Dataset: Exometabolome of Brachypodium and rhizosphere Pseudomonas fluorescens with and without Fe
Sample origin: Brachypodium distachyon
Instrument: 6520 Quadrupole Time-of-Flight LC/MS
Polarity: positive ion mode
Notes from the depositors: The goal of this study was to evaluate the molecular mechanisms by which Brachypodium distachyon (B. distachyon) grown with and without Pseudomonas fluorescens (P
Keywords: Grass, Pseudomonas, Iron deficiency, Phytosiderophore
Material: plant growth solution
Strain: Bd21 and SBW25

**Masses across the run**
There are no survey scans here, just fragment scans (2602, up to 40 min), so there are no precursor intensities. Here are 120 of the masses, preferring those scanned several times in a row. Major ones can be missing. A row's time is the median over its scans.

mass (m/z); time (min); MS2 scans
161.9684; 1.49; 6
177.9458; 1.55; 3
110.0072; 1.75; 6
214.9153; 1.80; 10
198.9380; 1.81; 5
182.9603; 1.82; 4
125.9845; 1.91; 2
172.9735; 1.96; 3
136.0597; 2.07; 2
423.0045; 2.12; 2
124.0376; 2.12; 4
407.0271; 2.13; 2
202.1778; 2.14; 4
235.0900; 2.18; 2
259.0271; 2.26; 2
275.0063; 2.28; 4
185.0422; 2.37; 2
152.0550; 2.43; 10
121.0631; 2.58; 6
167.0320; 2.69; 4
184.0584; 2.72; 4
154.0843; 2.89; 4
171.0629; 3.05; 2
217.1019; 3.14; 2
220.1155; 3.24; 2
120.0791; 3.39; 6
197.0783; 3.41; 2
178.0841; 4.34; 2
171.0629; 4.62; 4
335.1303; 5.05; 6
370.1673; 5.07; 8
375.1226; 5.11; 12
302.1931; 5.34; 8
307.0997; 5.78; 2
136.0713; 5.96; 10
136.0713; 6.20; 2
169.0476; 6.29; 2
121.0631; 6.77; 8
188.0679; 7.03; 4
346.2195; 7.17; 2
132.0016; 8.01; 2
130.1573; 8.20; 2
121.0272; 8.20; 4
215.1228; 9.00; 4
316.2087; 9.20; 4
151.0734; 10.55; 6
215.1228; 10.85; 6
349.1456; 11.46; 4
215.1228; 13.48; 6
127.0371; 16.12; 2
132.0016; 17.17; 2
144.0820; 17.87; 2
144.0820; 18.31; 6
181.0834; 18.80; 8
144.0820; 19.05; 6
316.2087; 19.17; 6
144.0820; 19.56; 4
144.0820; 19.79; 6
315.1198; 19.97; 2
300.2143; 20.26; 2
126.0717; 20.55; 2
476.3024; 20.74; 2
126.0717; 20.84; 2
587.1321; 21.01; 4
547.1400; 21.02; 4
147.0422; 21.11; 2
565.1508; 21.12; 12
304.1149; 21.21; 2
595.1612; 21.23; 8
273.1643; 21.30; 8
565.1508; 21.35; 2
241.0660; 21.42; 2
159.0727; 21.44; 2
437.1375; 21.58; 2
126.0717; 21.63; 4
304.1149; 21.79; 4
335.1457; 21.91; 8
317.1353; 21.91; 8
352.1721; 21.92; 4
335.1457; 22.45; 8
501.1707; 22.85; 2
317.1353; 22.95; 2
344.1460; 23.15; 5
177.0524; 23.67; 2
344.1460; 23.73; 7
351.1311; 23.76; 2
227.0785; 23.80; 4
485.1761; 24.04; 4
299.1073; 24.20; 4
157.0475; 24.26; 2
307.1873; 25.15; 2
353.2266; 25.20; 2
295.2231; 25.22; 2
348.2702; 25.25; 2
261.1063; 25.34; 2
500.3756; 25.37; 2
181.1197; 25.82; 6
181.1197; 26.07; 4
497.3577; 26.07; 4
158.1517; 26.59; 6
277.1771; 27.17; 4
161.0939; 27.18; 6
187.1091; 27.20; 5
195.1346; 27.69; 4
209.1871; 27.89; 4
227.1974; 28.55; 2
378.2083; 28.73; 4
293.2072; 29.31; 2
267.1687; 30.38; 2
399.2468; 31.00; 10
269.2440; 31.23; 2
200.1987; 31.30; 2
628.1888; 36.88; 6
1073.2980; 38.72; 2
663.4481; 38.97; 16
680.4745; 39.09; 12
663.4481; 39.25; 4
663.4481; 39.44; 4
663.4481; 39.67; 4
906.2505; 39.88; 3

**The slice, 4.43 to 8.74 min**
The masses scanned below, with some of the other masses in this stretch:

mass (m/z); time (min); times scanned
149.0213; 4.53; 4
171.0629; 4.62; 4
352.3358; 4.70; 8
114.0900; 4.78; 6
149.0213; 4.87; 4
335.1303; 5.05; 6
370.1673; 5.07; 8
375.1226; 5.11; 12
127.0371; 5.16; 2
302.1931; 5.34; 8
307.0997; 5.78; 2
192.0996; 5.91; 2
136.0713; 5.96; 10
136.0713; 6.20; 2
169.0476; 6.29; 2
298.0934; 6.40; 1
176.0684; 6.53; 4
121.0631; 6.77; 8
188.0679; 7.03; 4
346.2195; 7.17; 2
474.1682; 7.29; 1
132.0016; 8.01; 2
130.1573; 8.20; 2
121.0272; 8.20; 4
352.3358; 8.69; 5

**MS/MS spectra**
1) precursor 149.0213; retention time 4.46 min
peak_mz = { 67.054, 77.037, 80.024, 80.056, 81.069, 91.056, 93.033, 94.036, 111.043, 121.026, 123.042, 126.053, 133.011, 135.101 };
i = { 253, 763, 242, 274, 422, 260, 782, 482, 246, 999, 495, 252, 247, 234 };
Ion formula probably C8H5O3+. A better scan would help confirm this. Much of the strong signal is not assigned to this ion.

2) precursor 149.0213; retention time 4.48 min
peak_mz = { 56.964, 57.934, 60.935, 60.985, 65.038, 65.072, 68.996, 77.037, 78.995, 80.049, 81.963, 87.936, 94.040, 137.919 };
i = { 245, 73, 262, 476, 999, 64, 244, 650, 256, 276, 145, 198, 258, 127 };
Ion formula probably C8H5O3+. A better scan would help confirm this. Much of the strong signal is not assigned to this ion.

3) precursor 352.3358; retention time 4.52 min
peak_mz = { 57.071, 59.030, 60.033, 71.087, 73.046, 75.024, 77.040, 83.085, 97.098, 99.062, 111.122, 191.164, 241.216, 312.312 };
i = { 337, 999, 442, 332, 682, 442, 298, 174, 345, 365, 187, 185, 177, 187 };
Low-mass fragments fit 83.085 C6H11+. No formula scored well. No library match.

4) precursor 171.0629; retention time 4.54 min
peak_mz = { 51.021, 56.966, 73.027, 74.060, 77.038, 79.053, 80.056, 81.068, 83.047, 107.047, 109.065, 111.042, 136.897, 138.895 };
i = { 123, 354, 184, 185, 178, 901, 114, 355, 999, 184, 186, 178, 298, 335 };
Ion formula probably C8H11O4+. Estimated probability 0.59.
Peaks: 111.042 C6H7O2+ (loss of C2H4O2) | 109.065 C7H9O+ (loss of CH2O3) | 83.047 C5H7O+ (loss of C3H4O3) | 81.068 C6H9+ (loss of C2H2O4) | 79.053 C6H7+ (loss of C2H4O4) | 77.038 C6H5+ (loss of C2H6O4) | 73.027 C3H5O2+ (loss of C5H6O2)

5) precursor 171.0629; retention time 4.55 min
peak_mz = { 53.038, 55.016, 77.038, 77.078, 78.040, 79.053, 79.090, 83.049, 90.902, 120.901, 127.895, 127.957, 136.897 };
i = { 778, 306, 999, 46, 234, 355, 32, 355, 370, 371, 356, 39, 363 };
Low-mass fragments fit 83.049 C5H7O+, 79.053 C6H7+, 53.038 C4H5+. No formula scored well. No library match.

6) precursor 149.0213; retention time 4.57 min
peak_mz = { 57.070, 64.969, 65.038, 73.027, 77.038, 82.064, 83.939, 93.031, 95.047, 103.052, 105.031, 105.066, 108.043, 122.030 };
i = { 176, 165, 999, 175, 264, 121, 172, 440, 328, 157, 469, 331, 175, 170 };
Ion formula probably C8H5O3+. A better scan would help confirm this. Much of the strong signal is not assigned to this ion.

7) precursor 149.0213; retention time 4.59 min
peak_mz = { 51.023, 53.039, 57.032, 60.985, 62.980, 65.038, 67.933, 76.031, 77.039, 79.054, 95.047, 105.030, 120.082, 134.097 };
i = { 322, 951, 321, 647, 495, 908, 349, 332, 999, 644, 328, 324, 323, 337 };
Low-mass fragments fit 77.039 C6H5+, 65.038 C5H5+, 57.032 C3H5O+, 51.023 C4H3+. No formula scored well. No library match.

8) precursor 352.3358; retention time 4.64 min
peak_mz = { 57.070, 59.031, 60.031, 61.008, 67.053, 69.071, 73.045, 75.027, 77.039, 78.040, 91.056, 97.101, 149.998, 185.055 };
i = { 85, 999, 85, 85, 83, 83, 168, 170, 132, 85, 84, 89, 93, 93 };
Low-mass fragments fit 97.101 C7H13+, 67.053 C5H7+, 57.070 C4H9+. No formula scored well. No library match.

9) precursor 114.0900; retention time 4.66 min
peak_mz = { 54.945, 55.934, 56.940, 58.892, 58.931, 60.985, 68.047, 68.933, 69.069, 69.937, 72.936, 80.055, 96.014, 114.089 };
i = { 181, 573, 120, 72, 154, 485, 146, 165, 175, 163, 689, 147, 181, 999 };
Ion formula probably C6H12NO+. A better scan would help confirm this. Much of the strong signal is not assigned to this ion.

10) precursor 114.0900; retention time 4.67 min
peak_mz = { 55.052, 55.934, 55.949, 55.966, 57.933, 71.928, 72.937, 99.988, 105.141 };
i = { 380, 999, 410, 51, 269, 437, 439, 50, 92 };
Likely inorganic or metal-containing ion. Estimated probability 0.80.

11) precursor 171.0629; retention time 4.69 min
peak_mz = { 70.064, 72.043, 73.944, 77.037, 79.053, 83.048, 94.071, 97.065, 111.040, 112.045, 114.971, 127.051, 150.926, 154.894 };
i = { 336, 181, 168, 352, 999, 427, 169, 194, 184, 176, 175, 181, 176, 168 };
Low-mass fragments fit 79.053 C6H7+, 77.037 C6H5+. No formula scored well. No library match.

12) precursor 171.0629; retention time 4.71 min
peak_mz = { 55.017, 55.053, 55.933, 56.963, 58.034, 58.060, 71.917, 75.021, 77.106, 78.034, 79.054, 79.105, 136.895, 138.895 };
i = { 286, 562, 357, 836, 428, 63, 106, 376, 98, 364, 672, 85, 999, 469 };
Low-mass fragments fit 78.034 C5H4N+, 55.053 C4H7+, 55.017 C3H3O+. No formula scored well. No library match.

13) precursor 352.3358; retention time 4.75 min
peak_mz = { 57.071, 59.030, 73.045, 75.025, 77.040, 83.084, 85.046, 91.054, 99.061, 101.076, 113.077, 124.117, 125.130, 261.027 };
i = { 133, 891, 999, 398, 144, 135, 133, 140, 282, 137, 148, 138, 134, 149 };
Low-mass fragments fit 91.054 C7H7+, 83.084 C6H11+. No formula scored well. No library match.

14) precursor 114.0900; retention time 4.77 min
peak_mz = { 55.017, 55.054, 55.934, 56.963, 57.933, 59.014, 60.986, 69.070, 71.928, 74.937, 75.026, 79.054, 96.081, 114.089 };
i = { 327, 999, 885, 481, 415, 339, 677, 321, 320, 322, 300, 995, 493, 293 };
Ion formula C6H12NO+; adduct and structure open. A better scan would help confirm this. Much of the strong signal is not assigned to this ion.

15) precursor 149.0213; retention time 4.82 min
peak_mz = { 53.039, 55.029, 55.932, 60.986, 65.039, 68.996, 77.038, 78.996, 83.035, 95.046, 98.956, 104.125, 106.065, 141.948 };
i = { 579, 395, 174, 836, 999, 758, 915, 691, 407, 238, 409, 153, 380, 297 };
Ion formula probably C8H5O3+. A better scan would help confirm this. Much of the strong signal is not assigned to this ion.

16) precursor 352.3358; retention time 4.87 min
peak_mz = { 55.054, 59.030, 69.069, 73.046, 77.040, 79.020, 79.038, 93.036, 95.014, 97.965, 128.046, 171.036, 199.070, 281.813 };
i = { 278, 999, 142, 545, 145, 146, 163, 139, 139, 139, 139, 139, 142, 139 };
Low-mass fragments fit 79.038 C2H7O3+, 69.069 C5H9+, 55.054 C4H7+. No formula scored well. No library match.

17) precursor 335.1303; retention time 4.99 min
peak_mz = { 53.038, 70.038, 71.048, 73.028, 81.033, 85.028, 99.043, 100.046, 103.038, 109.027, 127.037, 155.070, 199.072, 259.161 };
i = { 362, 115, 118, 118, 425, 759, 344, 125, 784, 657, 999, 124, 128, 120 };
Likely formula C14H22O9 ([M+H]+, ion C14H23O9+). A better scan would help confirm this. Estimated probability 0.73.
Peaks: 127.037 C6H7O3+ | 109.027 C6H5O2+ | 103.038 C4H7O3+ | 99.043 C5H7O2+ | 85.028 C4H5O2+ | 81.033 C5H5O+ | 73.028 C3H5O2+ | 71.048 C4H7O+ | 53.038 C4H5+

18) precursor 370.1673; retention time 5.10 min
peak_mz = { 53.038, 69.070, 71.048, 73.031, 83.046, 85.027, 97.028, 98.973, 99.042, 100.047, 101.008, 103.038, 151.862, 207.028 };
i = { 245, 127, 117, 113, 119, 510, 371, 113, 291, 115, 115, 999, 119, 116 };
Ion formula probably C14H28NO10+. Estimated probability 0.80.
Peaks: 103.038 C4H7O3+ | 97.028 C5H5O2+ | 85.027 C4H5O2+ | 71.048 C4H7O+ | 69.070 C5H9+ | 53.038 C4H5+

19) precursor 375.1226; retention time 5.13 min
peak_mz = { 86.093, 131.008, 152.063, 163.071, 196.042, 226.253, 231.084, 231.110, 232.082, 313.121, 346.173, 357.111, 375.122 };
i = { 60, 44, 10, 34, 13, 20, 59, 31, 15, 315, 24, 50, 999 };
Ion formula probably C14H24NaO10+. A better scan would help confirm this.

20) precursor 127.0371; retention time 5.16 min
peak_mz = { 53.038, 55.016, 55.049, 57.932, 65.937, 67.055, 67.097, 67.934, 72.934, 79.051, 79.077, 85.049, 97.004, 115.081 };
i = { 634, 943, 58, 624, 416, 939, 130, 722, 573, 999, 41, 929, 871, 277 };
Ion formula probably C6H7O3+. A better scan would help confirm this. Much of the strong signal is not assigned to this ion.

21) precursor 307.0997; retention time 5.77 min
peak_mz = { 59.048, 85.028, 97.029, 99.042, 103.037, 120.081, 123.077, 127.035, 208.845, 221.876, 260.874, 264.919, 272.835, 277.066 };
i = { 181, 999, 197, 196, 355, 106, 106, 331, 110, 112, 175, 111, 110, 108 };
Low-mass fragments fit 103.037 C4H7O3+, 85.028 C4H5O2+, 59.048 C3H7O+. No formula scored well. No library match.

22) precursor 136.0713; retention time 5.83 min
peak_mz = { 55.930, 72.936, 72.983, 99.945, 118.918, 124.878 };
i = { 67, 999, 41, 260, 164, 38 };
Ion formula probably C6H11NNaO+. Another ion of the same compound would help confirm this. Much of the strong signal is not assigned to this ion.

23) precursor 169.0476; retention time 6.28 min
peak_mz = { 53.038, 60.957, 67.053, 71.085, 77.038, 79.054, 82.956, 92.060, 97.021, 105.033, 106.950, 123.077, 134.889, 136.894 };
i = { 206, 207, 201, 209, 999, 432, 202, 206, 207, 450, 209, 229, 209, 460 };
Likely formula C8H8O4 ([M+H]+, ion C8H9O4+). Much of the strong signal is not assigned to this ion.

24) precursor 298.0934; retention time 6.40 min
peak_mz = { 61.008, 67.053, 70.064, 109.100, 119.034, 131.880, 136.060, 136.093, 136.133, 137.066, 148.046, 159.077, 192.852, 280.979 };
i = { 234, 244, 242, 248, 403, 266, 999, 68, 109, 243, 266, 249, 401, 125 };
Ion formula probably C11H16N5O3S+. Estimated probability 0.53.
Peaks: 159.077 C9H9N3+• | 136.060 C5H6N5+ | 119.034 C5H3N4+ | 109.100 C8H13+ | 70.064 C4H8N+ | 67.053 C5H7+
Possible structures for C11H15N5O3S [M+H]+ (probability): 5'-methylthioadenosine, CSCC1OC(n2cnc3c(N)ncnc32)C(O)C1O 17% | other 83%

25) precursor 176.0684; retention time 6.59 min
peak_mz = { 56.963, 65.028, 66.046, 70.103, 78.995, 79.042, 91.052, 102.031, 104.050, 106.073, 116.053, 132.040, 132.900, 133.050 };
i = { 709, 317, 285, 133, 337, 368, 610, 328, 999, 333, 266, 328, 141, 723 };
Ion formula probably C10H10NO2+. A better scan would help confirm this. Much of the strong signal is not assigned to this ion.

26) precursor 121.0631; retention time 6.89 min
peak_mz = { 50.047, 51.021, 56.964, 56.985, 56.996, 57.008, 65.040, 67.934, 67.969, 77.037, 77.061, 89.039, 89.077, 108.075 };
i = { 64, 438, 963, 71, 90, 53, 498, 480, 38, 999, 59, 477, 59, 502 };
Ion formula probably C8H9O+. A better scan would help confirm this. Much of the strong signal is not assigned to this ion.

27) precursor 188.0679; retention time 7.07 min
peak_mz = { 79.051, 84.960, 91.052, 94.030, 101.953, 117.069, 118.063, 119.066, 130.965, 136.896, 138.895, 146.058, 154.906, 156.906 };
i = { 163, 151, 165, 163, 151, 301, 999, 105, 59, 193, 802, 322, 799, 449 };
Ion formula C11H10NO2+; adduct and structure open. A better scan would help confirm this. Much of the strong signal is not assigned to this ion.

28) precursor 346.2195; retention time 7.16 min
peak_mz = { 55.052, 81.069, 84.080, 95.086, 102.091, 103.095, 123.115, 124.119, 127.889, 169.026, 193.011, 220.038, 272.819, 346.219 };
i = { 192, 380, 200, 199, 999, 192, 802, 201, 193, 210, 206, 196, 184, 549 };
Ion formula probably C17H32NO6+. The call may need more than this one scan. Estimated probability 0.82.
Peaks: 346.219 C17H32NO6+ precursor | 123.115 C9H15+ | 102.091 C5H12NO+ | 95.086 C7H11+ | 84.080 C5H10N+ | 81.069 C6H9+
Possible structures for C17H31NO6 [M+H]+ (probability): CC1(C)CC(O)CC(C)(C)N1CCOC(=O)CCC(=O)OCCO (in silico) 12% | COC(=O)CC(OCCN1C(C)(C)CC(O)CC1(C)C)C(=O)OC 4% | other 84%

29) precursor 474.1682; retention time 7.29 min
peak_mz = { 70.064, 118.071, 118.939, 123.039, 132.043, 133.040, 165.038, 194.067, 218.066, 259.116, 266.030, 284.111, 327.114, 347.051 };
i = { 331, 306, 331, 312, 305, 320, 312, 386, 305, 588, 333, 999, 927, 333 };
Likely formula C20H23N7O7 ([M+H]+, ion C20H24N7O7+). A better scan would help confirm this. Estimated probability 0.83.
Peaks: 218.066 C9H8N5O2+ | 194.067 C9H10N2O3+• | 165.038 C5H9O6+ | 132.043 C8H6NO+ | 123.039 C2H7N2O4+ | 70.064 C4H8N+

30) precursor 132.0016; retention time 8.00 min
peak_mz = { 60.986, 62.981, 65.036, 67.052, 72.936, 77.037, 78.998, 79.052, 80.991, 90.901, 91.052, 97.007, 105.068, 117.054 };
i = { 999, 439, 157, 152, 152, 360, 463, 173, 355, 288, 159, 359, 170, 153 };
Likely inorganic or metal-containing ion. A better scan would help confirm this. Estimated probability 0.73.

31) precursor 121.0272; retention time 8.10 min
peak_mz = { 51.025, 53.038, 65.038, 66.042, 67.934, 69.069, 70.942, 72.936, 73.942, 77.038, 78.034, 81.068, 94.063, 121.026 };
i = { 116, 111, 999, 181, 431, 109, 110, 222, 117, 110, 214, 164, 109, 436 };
Likely formula C7H4O2 ([M+H]+, ion C7H5O2+). Much of the strong signal is not assigned to this ion.

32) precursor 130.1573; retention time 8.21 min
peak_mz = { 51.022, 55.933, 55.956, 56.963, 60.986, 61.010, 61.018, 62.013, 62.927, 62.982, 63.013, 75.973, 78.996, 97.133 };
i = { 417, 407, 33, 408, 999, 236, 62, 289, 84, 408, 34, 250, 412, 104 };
Ion formula probably C8H20N+. A better scan would help confirm this. Much of the strong signal is not assigned to this ion.

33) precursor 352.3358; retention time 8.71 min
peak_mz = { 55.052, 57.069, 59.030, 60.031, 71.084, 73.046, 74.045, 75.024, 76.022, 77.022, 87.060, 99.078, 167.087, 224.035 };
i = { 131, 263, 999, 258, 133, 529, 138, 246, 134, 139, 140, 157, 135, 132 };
Low-mass fragments fit 71.084 C5H11+, 57.069 C4H9+. No formula scored well. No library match.

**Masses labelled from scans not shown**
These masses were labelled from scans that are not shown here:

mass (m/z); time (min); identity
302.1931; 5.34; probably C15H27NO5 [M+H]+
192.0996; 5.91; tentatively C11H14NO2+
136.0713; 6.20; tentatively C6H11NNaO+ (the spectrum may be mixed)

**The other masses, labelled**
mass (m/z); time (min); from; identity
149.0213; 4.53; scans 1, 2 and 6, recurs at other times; tentatively C8H5O3+ (the spectrum may be mixed) (perhaps background, or a peak's tail)
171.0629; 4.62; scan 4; tentatively C8H11O4+
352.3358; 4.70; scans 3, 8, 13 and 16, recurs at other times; no label (perhaps background, or a peak's tail)
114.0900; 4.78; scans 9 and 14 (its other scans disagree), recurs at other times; tentatively C6H12NO+ (the spectrum may be mixed) (perhaps background, or a peak's tail)
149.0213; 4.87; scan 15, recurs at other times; tentatively C8H5O3+ (the spectrum may be mixed) (perhaps background, or a peak's tail)
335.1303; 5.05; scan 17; probably C14H22O9 [M+H]+
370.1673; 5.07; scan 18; tentatively C14H28NO10+
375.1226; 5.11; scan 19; tentatively C14H24NaO10+
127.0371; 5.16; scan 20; tentatively C6H7O3+ (the spectrum may be mixed)
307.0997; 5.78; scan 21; no label
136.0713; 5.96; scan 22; tentatively C6H11NNaO+ (the spectrum may be mixed)
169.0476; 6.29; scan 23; probably C8H8O4 [M+H]+ (the spectrum may be mixed)
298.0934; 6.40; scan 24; tentatively C11H16N5O3S+
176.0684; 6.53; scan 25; tentatively C10H10NO2+ (the spectrum may be mixed)
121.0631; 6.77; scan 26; tentatively C8H9O+ (the spectrum may be mixed)
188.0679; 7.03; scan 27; probably C11H10NO2+ (the spectrum may be mixed)
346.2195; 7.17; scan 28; tentatively C17H32NO6+
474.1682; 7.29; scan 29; probably C20H23N7O7 [M+H]+
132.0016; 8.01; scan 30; probably an inorganic or metal-containing ion
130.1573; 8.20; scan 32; tentatively C8H20N+ (the spectrum may be mixed)
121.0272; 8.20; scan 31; probably C7H4O2 [M+H]+ (the spectrum may be mixed)
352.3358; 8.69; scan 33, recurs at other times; no label (perhaps background, or a peak's tail)